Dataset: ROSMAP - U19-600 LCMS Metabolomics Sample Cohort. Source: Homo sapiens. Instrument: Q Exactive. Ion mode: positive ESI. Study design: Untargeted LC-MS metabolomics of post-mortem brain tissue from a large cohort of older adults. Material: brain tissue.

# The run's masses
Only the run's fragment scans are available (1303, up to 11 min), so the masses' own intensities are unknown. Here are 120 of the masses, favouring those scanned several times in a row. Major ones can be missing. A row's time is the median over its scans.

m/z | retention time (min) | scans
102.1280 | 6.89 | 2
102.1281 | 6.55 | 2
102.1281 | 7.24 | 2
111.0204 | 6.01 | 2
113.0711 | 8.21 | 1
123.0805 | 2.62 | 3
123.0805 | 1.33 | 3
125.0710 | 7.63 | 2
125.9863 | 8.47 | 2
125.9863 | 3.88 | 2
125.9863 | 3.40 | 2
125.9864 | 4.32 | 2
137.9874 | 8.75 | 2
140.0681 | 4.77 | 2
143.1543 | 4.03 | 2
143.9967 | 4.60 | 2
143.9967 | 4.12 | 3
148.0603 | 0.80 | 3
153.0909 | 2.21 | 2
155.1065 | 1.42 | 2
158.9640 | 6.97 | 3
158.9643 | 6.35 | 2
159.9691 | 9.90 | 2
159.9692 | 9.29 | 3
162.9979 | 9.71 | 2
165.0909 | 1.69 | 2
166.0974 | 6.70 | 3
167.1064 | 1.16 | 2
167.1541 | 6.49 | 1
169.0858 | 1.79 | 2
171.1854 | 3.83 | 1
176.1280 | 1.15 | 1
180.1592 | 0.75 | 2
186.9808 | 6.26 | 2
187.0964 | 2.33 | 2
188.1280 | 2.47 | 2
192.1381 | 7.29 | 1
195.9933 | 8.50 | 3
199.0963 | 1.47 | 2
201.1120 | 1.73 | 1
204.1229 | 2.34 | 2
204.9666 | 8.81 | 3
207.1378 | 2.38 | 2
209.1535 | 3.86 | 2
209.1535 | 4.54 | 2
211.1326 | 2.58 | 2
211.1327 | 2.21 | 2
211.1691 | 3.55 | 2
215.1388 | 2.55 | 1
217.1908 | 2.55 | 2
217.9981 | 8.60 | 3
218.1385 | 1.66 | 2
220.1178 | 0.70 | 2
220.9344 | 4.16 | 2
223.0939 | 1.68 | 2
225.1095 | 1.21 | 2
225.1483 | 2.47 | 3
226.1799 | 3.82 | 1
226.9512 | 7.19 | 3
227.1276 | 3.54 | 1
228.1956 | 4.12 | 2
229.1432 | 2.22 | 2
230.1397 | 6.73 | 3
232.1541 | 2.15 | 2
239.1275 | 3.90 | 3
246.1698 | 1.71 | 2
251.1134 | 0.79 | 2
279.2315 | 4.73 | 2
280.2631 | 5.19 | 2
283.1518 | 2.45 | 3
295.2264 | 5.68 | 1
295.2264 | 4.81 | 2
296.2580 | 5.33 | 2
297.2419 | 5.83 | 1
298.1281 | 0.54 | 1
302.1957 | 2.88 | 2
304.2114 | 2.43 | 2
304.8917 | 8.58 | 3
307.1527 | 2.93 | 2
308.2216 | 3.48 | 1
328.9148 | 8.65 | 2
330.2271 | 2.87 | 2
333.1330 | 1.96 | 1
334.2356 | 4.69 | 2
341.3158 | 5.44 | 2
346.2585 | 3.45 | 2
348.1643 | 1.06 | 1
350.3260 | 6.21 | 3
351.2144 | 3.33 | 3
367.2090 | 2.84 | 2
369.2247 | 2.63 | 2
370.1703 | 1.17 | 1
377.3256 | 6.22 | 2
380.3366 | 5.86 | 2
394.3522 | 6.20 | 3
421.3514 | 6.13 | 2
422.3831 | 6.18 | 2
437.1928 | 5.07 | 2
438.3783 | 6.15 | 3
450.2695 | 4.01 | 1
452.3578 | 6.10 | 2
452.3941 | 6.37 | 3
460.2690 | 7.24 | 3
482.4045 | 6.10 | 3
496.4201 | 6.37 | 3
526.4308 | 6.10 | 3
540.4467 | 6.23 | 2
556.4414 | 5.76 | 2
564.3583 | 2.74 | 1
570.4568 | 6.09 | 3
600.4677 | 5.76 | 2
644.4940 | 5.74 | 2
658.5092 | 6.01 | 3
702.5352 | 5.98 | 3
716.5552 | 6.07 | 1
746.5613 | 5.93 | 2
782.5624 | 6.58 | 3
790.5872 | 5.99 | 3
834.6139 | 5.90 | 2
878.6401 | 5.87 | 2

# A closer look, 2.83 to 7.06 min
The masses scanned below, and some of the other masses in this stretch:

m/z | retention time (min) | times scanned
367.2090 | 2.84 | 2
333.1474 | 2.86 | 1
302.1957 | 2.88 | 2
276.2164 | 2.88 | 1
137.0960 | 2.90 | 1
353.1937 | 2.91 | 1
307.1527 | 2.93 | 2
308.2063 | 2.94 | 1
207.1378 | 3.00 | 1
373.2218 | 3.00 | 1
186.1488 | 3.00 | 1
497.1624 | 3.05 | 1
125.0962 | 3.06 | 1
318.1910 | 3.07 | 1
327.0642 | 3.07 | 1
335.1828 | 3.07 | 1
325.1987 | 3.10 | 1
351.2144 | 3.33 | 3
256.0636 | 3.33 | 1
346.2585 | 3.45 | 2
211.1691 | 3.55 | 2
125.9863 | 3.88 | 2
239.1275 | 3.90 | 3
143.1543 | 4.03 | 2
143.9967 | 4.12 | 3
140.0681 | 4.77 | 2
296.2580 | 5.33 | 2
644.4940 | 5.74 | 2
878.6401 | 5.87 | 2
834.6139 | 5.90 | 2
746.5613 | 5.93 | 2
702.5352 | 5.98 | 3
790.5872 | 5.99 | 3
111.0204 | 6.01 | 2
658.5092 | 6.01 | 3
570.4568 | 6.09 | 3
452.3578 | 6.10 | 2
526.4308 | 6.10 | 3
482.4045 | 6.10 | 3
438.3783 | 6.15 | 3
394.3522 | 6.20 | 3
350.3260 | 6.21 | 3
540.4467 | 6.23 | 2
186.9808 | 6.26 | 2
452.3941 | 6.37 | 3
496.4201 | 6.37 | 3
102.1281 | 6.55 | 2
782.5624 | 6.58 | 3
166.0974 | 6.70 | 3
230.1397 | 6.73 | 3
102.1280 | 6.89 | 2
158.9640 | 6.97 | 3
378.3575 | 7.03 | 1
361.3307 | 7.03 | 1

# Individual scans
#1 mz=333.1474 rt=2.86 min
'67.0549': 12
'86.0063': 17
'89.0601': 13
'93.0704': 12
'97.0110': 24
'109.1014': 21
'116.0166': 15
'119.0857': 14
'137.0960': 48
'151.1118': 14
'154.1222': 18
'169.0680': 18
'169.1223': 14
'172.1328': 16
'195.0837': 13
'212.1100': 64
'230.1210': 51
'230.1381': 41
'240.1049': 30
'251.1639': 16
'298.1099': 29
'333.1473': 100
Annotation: Likely formula C14H24N2O5S ([M+H]+, ion C14H25N2O5S+). Confidence 0.87. Class: Carboxylic acids and derivatives.
Candidates for C14H24N2O5S [M+H]+, with the chance of each:
  O=C(O)CCCCCCCC1NC(C(=O)NCC(=O)O)CS1 (in silico) 0.17
  not listed 0.83
Fragment ions:
  m/z 67.0549 C5H7+
  m/z 86.0063 C3H4NS+
  m/z 89.0601 C4H9O2+
  m/z 93.0704 C7H9+
  m/z 97.0110 C5H5S+
  m/z 109.1014 C8H13+
  m/z 116.0166 C4H6NOS+
  m/z 119.0857 C9H11+
  m/z 137.0960 C9H13O+
  m/z 151.1118 C10H15O+
  m/z 154.1222 C9H16NO+
  m/z 169.0680 C9H13OS+
  m/z 169.1223 C10H17O2+
  m/z 172.1328 C9H18NO2+
  m/z 195.0837 C11H15OS+
  m/z 212.1100 C11H18NOS+
  m/z 230.1210 C11H20NO2S+
  m/z 230.1381 C11H20NO4+
  m/z 240.1049 C12H18NO2S+ (C2H7NO3 lost)
  m/z 333.1473 C14H25N2O5S+ (precursor)

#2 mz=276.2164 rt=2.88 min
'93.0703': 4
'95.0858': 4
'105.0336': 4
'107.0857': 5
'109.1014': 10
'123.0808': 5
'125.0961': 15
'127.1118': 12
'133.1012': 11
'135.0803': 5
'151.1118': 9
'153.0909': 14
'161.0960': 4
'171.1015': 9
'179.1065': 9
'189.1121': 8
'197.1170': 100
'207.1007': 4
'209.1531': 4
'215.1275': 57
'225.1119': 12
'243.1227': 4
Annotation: The ion is C14H30NO4+. This scan alone may not settle the call. Much of the strong signal is not assigned to this ion.

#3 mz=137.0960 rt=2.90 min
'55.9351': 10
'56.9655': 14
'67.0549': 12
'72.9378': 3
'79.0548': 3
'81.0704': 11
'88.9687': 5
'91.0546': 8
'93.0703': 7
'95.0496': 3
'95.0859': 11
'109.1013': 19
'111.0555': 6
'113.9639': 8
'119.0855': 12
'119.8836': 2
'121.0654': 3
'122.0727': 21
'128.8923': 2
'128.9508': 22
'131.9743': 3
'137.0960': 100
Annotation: Likely formula C9H12O ([M+H]+, ion C9H13O+). Confidence 0.73.
Candidates for C9H12O [M+H]+, with the chance of each:
  Mesitol, Cc1cc(C)c(O)c(C)c1 0.10
  not listed 0.90
Fragment ions:
  m/z 67.0549 C5H7+ (C4H6O lost)
  m/z 79.0548 C6H7+ (C3H6O lost)
  m/z 81.0704 C6H9+ (C3H4O lost)
  m/z 91.0546 C7H7+ (C2H6O lost)
  m/z 93.0703 C7H9+ (C2H4O lost)
  m/z 95.0496 C6H7O+ (C3H6 lost)
  m/z 95.0859 C7H11+ (C2H2O lost)
  m/z 109.1013 C8H13+ (CO lost)
  m/z 119.0855 C9H11+ (H2O lost)
  m/z 121.0654 C8H9O+ (CH4 lost)
  m/z 122.0727 C8H10O+•
  m/z 137.0960 C9H13O+ (precursor)

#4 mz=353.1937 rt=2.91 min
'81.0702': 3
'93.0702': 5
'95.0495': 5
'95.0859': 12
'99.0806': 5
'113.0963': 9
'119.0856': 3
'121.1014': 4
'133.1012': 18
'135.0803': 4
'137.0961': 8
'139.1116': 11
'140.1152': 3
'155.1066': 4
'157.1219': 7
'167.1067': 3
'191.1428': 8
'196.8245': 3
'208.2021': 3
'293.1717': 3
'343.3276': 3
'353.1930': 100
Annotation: Ion formula probably C17H30NaO6+. This scan alone may not settle the call. Confidence 0.58.
Fragment ions:
  m/z 81.0702 C6H9+
  m/z 93.0702 C7H9+
  m/z 95.0495 C6H7O+
  m/z 95.0859 C7H11+
  m/z 99.0806 C6H11O+
  m/z 113.0963 C7H13O+
  m/z 119.0856 C9H11+
  m/z 121.1014 C9H13+
  m/z 133.1012 C10H13+
  m/z 135.0803 C9H11O+
  m/z 137.0961 C9H13O+
  m/z 139.1116 C9H15O+
  m/z 155.1066 C9H15O2+
  m/z 157.1219 C9H17O2+
  m/z 167.1067 C10H15O2+
  m/z 191.1428 C13H19O+
  m/z 293.1717 C15H26NaO4+ (C2H4O2 lost)
  m/z 353.1930 C17H30NaO6+ (precursor)

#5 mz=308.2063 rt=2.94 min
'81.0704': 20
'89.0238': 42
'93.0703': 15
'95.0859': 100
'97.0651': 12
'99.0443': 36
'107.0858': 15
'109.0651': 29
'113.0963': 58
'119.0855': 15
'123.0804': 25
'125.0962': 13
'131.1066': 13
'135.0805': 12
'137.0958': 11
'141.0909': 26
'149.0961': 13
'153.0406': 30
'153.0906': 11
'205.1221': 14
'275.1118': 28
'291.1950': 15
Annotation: Likely formula C14H26O6 ([M+NH4]+, ion C14H30NO6+). Confidence 0.79.
Fragment ions:
  m/z 81.0704 C6H9+
  m/z 89.0238 C3H5O3+
  m/z 93.0703 C7H9+
  m/z 95.0859 C7H11+
  m/z 97.0651 C6H9O+
  m/z 99.0443 C5H7O2+
  m/z 107.0858 C8H11+
  m/z 109.0651 C7H9O+
  m/z 113.0963 C7H13O+
  m/z 119.0855 C9H11+
  m/z 123.0804 C8H11O+
  m/z 125.0962 C8H13O+
  m/z 131.1066 C7H15O2+
  m/z 135.0805 C9H11O+
  m/z 137.0958 C9H13O+
  m/z 141.0909 C8H13O2+
  m/z 149.0961 C10H13O+
  m/z 153.0906 C9H13O2+
  m/z 205.1221 C13H17O2+

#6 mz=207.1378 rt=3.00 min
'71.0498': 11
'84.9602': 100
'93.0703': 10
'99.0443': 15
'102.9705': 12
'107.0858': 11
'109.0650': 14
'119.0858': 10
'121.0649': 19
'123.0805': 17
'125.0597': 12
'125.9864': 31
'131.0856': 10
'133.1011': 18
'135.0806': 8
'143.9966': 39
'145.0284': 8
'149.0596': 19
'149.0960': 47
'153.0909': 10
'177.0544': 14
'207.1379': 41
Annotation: The ion is C13H19O2+. Confidence 1.00.
Fragment ions:
  m/z 71.0498 C4H7O+
  m/z 93.0703 C7H9+
  m/z 99.0443 C5H7O2+
  m/z 107.0858 C8H11+
  m/z 109.0650 C7H9O+ (C6H10O lost)
  m/z 119.0858 C9H11+ (C4H8O2 lost)
  m/z 121.0649 C8H9O+ (C5H10O lost)
  m/z 123.0805 C8H11O+ (C5H8O lost)
  m/z 125.0597 C7H9O2+ (C6H10 lost)
  m/z 131.0856 C10H11+ (C3H8O2 lost)
  m/z 133.1011 C10H13+ (C3H6O2 lost)
  m/z 135.0806 C9H11O+ (C4H8O lost)
  m/z 149.0596 C9H9O2+ (C4H10 lost)
  m/z 149.0960 C10H13O+ (C3H6O lost)
  m/z 153.0909 C9H13O2+ (C4H6 lost)
  m/z 207.1379 C13H19O2+ (precursor)

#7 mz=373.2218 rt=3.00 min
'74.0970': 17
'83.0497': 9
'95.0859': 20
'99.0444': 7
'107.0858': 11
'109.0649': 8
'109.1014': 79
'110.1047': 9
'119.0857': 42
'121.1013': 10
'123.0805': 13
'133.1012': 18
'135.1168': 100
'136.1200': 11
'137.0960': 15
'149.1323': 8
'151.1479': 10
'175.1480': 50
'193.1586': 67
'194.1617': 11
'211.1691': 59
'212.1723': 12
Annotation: Likely formula C19H32O7 ([M+H]+, ion C19H33O7+). Confidence 0.98.
Candidates for C19H32O7 [M+H]+, with the chance of each:
  CC1=CC(=O)CC(C)(C)C1CCC(C)OC1OC(CO)C(O)C(O)C1O 0.12
  not listed 0.88
Fragment ions:
  m/z 83.0497 C5H7O+
  m/z 95.0859 C7H11+
  m/z 99.0444 C5H7O2+
  m/z 107.0858 C8H11+
  m/z 109.0649 C7H9O+
  m/z 109.1014 C8H13+
  m/z 119.0857 C9H11+
  m/z 121.1013 C9H13+
  m/z 123.0805 C8H11O+
  m/z 133.1012 C10H13+
  m/z 135.1168 C10H15+
  m/z 137.0960 C9H13O+
  m/z 149.1323 C11H17+
  m/z 151.1479 C11H19+
  m/z 175.1480 C13H19+
  m/z 193.1586 C13H21O+
  m/z 211.1691 C13H23O2+

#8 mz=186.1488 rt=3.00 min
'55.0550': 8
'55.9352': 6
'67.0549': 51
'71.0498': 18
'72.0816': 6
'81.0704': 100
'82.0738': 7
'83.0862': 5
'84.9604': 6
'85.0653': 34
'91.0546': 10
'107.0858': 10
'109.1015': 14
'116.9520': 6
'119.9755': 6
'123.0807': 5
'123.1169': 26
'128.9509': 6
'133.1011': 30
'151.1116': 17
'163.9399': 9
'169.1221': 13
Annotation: Likely formula C10H16O2 ([M+NH4]+, ion C10H20NO2+). Confidence 0.80.
Fragment ions:
  m/z 55.0550 C4H7+
  m/z 67.0549 C5H7+
  m/z 71.0498 C4H7O+
  m/z 81.0704 C6H9+
  m/z 83.0862 C6H11+
  m/z 85.0653 C5H9O+
  m/z 91.0546 C7H7+
  m/z 107.0858 C8H11+
  m/z 109.1015 C8H13+ (C2H7NO2 lost)
  m/z 123.0807 C8H11O+
  m/z 123.1169 C9H15+ (CH5NO2 lost)
  m/z 133.1011 C10H13+ (2 H2O + NH3 lost)
  m/z 151.1116 C10H15O+ (H2O + NH3 lost)
  m/z 169.1221 C10H17O2+ (NH3 lost)

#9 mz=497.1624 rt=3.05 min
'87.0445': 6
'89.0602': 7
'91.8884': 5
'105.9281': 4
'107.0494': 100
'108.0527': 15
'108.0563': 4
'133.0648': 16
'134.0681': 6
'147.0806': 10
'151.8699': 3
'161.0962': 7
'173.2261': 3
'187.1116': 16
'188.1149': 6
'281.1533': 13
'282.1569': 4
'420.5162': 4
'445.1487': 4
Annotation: Likely formula C21H30O12 ([M+Na]+, ion C21H30NaO12+). This scan alone may not settle the call. Confidence 0.92.
Fragment ions:
  m/z 87.0445 C4H7O2+
  m/z 89.0602 C4H9O2+
  m/z 107.0494 C7H7O+
  m/z 133.0648 C9H9O+
  m/z 147.0806 C10H11O+
  m/z 161.0962 C11H13O+
  m/z 187.1116 C13H15O+
  m/z 281.1533 C19H21O2+

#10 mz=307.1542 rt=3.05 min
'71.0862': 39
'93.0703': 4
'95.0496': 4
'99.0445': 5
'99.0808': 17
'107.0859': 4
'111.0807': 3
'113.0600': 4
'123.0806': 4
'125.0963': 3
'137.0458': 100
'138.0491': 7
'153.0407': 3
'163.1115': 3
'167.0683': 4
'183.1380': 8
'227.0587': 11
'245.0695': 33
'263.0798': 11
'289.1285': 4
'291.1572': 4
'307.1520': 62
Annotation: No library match. No confident formula. Fragments with one fitting formula: 137.0458 C5H5N4O+, 99.0808 C6H11O+, 99.0445 C5H7O2+.

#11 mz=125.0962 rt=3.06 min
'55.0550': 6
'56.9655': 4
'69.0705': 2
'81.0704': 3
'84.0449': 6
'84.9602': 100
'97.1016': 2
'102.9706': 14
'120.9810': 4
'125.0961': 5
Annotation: Likely formula C8H12O ([M+H]+, ion C8H13O+). Much of the strong signal is not assigned to this ion.

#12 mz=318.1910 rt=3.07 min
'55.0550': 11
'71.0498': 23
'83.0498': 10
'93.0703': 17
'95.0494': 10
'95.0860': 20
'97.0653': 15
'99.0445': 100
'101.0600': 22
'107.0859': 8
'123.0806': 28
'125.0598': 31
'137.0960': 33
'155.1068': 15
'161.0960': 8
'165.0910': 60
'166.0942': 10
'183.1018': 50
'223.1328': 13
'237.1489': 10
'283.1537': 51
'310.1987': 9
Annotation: Likely formula C15H24O6 ([M+NH4]+, ion C15H28NO6+). Confidence 0.87.
Fragment ions:
  m/z 55.0550 C4H7+
  m/z 71.0498 C4H7O+
  m/z 83.0498 C5H7O+
  m/z 93.0703 C7H9+
  m/z 95.0494 C6H7O+
  m/z 95.0860 C7H11+
  m/z 97.0653 C6H9O+
  m/z 99.0445 C5H7O2+
  m/z 101.0600 C5H9O2+
  m/z 107.0859 C8H11+
  m/z 123.0806 C8H11O+
  m/z 125.0598 C7H9O2+
  m/z 137.0960 C9H13O+
  m/z 155.1068 C9H15O2+
  m/z 161.0960 C11H13O+
  m/z 165.0910 C10H13O2+
  m/z 183.1018 C10H15O3+
  m/z 223.1328 C13H19O3+
  m/z 237.1489 C14H21O3+
  m/z 283.1537 C15H23O5+ (H2O + NH3 lost)

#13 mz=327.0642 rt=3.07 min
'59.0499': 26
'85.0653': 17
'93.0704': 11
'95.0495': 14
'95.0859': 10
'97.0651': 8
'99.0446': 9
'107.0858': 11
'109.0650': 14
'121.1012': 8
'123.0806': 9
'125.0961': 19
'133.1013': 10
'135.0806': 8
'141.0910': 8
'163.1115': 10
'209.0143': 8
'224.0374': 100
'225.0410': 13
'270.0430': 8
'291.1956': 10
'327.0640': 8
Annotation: Likely formula C13H14N2O6S ([M+H]+, ion C13H15N2O6S+). This scan alone may not settle the call. Confidence 0.89.
Fragment ions:
  m/z 59.0499 C3H7O+
  m/z 85.0653 C5H9O+
  m/z 93.0704 C7H9+
  m/z 95.0495 C6H7O+
  m/z 95.0859 C7H11+
  m/z 97.0651 C6H9O+
  m/z 99.0446 C5H7O2+
  m/z 107.0858 C8H11+
  m/z 109.0650 C7H9O+
  m/z 121.1012 C9H13+
  m/z 123.0806 C8H11O+
  m/z 133.1013 C10H13+
  m/z 135.0806 C9H11O+
  m/z 163.1115 C11H15O+
  m/z 224.0374 C10H10NO3S+
  m/z 270.0430 C11H12NO5S+ (C2H3NO lost)
  m/z 327.0640 C13H15N2O6S+ (precursor)

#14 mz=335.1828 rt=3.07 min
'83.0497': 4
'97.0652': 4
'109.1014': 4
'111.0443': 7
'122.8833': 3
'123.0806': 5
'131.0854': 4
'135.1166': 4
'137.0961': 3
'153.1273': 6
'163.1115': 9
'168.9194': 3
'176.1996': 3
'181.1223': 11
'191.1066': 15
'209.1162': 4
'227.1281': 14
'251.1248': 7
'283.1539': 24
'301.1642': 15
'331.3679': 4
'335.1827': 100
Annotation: Likely formula C17H28O5 ([M+Na]+, ion C17H28NaO5+). This scan alone may not settle the call. Confidence 0.71.
Candidates for C17H28O5 [M+Na]+, with the chance of each:
  Arteether, CCOC1OC2OC3(C)CCC4C(C)CCC(C1C)C24OO3 0.24
  not listed 0.76
Fragment ions:
  m/z 83.0497 C5H7O+
  m/z 97.0652 C6H9O+
  m/z 109.1014 C8H13+
  m/z 111.0443 C6H7O2+
  m/z 123.0806 C8H11O+
  m/z 131.0854 C10H11+
  m/z 135.1166 C10H15+
  m/z 137.0961 C9H13O+
  m/z 153.1273 C10H17O+
  m/z 163.1115 C11H15O+
  m/z 181.1223 C11H17O2+
  m/z 191.1066 C12H15O2+
  m/z 227.1281 C12H19O4+
  m/z 251.1248 C12H20NaO4+ (C5H8O lost)
  m/z 283.1539 C15H23O5+ (C2H5Na lost)
  m/z 335.1827 C17H28NaO5+ (precursor)

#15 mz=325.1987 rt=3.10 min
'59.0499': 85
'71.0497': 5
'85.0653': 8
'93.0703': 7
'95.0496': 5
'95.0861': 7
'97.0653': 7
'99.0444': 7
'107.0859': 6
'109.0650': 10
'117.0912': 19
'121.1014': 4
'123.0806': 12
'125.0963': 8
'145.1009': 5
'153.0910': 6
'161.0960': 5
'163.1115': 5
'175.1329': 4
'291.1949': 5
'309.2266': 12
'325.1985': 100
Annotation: Ion formula probably C16H30NaO5+. Another ion of the same compound would help confirm this. Confidence 0.64.
Fragment ions:
  m/z 59.0499 C3H7O+
  m/z 71.0497 C4H7O+
  m/z 85.0653 C5H9O+
  m/z 93.0703 C7H9+
  m/z 95.0496 C6H7O+
  m/z 95.0861 C7H11+
  m/z 97.0653 C6H9O+
  m/z 99.0444 C5H7O2+
  m/z 107.0859 C8H11+
  m/z 109.0650 C7H9O+
  m/z 117.0912 C6H13O2+
  m/z 121.1014 C9H13+
  m/z 123.0806 C8H11O+
  m/z 125.0963 C8H13O+
  m/z 145.1009 C11H13+
  m/z 153.0910 C9H13O2+
  m/z 161.0960 C11H13O+
  m/z 163.1115 C11H15O+
  m/z 175.1329 C9H19O3+
  m/z 325.1985 C16H30NaO5+ (precursor)

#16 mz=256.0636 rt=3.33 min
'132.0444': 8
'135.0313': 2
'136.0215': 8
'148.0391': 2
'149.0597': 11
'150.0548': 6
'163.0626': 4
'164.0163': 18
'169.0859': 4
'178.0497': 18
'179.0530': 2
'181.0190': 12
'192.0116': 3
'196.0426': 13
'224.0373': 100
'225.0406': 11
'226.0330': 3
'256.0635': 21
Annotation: Likely formula C11H13NO4S ([M+H]+, ion C11H14NO4S+). Confidence 0.93.
Fragment ions:
  m/z 132.0444 C8H6NO+
  m/z 136.0215 C7H6NS+
  m/z 149.0597 C9H9O2+
  m/z 150.0548 C8H8NO2+
  m/z 164.0163 C8H6NOS+ (C3H8O3 lost)
  m/z 178.0497 C9H8NO3+ (C2H6OS lost)
  m/z 181.0190 C8H7NO2S+•
  m/z 196.0426 C9H10NO2S+ (C2H4O2 lost)
  m/z 224.0373 C10H10NO3S+ (CH4O lost)
  m/z 256.0635 C11H14NO4S+ (precursor)

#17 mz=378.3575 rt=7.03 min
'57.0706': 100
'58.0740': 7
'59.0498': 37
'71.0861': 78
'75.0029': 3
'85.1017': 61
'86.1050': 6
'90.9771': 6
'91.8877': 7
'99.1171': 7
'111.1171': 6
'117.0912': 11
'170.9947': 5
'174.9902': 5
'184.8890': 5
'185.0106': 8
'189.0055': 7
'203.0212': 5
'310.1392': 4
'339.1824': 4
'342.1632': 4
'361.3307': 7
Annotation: [M+NH4]+ of C21H44O4; a weak lead is 1-[1-(1-dodecoxypropan-2-yloxy)propan-2-yloxy]propan-2-ol, CCCCCCCCCCCCOCC(C)OCC(C)OCC(C)O or something close to it. Confidence 0.67.
Fragment ions:
  m/z 57.0706 C4H9+
  m/z 59.0498 C3H7O+
  m/z 71.0861 C5H11+
  m/z 85.1017 C6H13+
  m/z 99.1171 C7H15+
  m/z 111.1171 C8H15+
  m/z 117.0912 C6H13O2+
  m/z 361.3307 C21H45O4+ (NH3 lost)

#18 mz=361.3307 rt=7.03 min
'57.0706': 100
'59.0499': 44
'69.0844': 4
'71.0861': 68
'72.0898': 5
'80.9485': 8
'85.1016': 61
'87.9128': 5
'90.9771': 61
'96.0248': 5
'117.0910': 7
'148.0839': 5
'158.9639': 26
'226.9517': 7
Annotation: Elutes with scan 17, and the two masses fit one molecule, C21H44O4, as [M+NH4]+ there and [M+H]+ here. The ion is then C21H45O4+.
Candidates for C21H44O4 [M+H]+, with the chance of each:
  1-[1-(1-dodecoxypropan-2-yloxy)propan-2-yloxy]propan-2-ol, CCCCCCCCCCCCOCC(C)OCC(C)OCC(C)O 0.52
  2-[2-(2-dodecoxypropoxy)propoxy]propan-1-ol, CCCCCCCCCCCCOC(C)COC(C)COC(C)CO 0.08
  not listed 0.40
Fragment ions:
  m/z 57.0706 C4H9+
  m/z 59.0499 C3H7O+
  m/z 71.0861 C5H11+
  m/z 85.1016 C6H13+
  m/z 117.0910 C6H13O2+

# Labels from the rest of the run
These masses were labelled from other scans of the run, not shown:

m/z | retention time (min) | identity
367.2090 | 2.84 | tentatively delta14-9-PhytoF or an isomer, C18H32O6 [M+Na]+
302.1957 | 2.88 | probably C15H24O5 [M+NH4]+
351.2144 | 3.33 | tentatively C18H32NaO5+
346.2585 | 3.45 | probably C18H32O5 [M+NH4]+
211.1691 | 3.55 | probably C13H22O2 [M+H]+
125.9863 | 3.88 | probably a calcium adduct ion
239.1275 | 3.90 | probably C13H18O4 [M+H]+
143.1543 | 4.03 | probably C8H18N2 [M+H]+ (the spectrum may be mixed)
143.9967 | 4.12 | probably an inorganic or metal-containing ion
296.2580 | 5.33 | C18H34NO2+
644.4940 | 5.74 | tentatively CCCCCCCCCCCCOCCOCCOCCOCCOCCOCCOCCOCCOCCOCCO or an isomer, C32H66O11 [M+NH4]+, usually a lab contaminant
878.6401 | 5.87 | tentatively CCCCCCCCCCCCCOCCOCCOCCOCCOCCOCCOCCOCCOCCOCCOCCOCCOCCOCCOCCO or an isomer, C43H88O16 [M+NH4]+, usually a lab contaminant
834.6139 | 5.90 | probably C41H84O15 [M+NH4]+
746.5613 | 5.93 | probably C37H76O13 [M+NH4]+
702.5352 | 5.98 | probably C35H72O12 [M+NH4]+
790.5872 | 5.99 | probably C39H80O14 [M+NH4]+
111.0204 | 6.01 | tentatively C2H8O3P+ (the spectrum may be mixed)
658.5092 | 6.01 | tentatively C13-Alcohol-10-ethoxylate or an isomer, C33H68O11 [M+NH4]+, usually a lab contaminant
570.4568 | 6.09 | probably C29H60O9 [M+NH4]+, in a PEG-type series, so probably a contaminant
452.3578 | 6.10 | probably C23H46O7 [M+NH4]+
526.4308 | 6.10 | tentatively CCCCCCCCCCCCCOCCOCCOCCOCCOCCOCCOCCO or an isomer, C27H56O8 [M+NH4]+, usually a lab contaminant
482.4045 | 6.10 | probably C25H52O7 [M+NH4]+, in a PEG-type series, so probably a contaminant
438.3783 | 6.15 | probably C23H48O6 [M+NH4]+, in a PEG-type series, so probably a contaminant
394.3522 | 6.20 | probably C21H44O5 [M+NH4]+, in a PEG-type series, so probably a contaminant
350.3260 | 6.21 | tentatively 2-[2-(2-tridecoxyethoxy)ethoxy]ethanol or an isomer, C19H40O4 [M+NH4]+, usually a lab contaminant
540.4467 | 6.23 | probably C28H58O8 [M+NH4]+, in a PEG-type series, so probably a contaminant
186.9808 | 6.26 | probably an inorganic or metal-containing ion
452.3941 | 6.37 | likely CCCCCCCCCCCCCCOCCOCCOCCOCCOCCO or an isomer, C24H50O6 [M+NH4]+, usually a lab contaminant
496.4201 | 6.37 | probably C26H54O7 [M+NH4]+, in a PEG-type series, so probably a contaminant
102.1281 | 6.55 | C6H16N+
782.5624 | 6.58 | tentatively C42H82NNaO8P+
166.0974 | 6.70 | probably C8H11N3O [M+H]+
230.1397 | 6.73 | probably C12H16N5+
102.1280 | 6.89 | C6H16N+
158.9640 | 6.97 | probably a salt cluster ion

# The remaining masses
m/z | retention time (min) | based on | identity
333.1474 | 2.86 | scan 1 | probably C14H24N2O5S [M+H]+
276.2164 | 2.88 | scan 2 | probably C14H30NO4+ (the spectrum may be mixed)
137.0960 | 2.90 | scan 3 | probably C9H12O [M+H]+
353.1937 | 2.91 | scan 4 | tentatively C17H30NaO6+
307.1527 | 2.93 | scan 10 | unassigned
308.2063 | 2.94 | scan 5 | probably C14H26O6 [M+NH4]+
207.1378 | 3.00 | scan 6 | C13H19O2+
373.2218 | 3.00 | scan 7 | probably C19H32O7 [M+H]+
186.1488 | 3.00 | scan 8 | probably C10H16O2 [M+NH4]+
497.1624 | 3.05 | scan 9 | probably C21H30O12 [M+Na]+
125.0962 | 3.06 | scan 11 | probably C8H12O [M+H]+ (the spectrum may be mixed)
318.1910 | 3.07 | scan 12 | probably C15H24O6 [M+NH4]+
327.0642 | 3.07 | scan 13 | probably C13H14N2O6S [M+H]+
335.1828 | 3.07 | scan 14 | probably C17H28O5 [M+Na]+
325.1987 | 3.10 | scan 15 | tentatively C16H30NaO5+
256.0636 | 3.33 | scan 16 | probably C11H13NO4S [M+H]+
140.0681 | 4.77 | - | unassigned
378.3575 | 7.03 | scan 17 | tentatively 1-[1-(1-dodecoxypropan-2-yloxy)propan-2-yloxy]propan-2-ol or an isomer, C21H44O4 [M+NH4]+, usually a lab contaminant
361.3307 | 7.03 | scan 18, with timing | probably [M+H]+ of the molecule that gives 378.3575 (C21H44O4), usually a lab contaminant

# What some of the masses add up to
- At 7.03 min, 2 masses probably come from one molecule, tentatively 1-[1-(1-dodecoxypropan-2-yloxy)propan-2-yloxy]propan-2-ol or an isomer (C21H44O4), usually a lab contaminant: 378.3575 [M+NH4]+ and 361.3307 [M+H]+.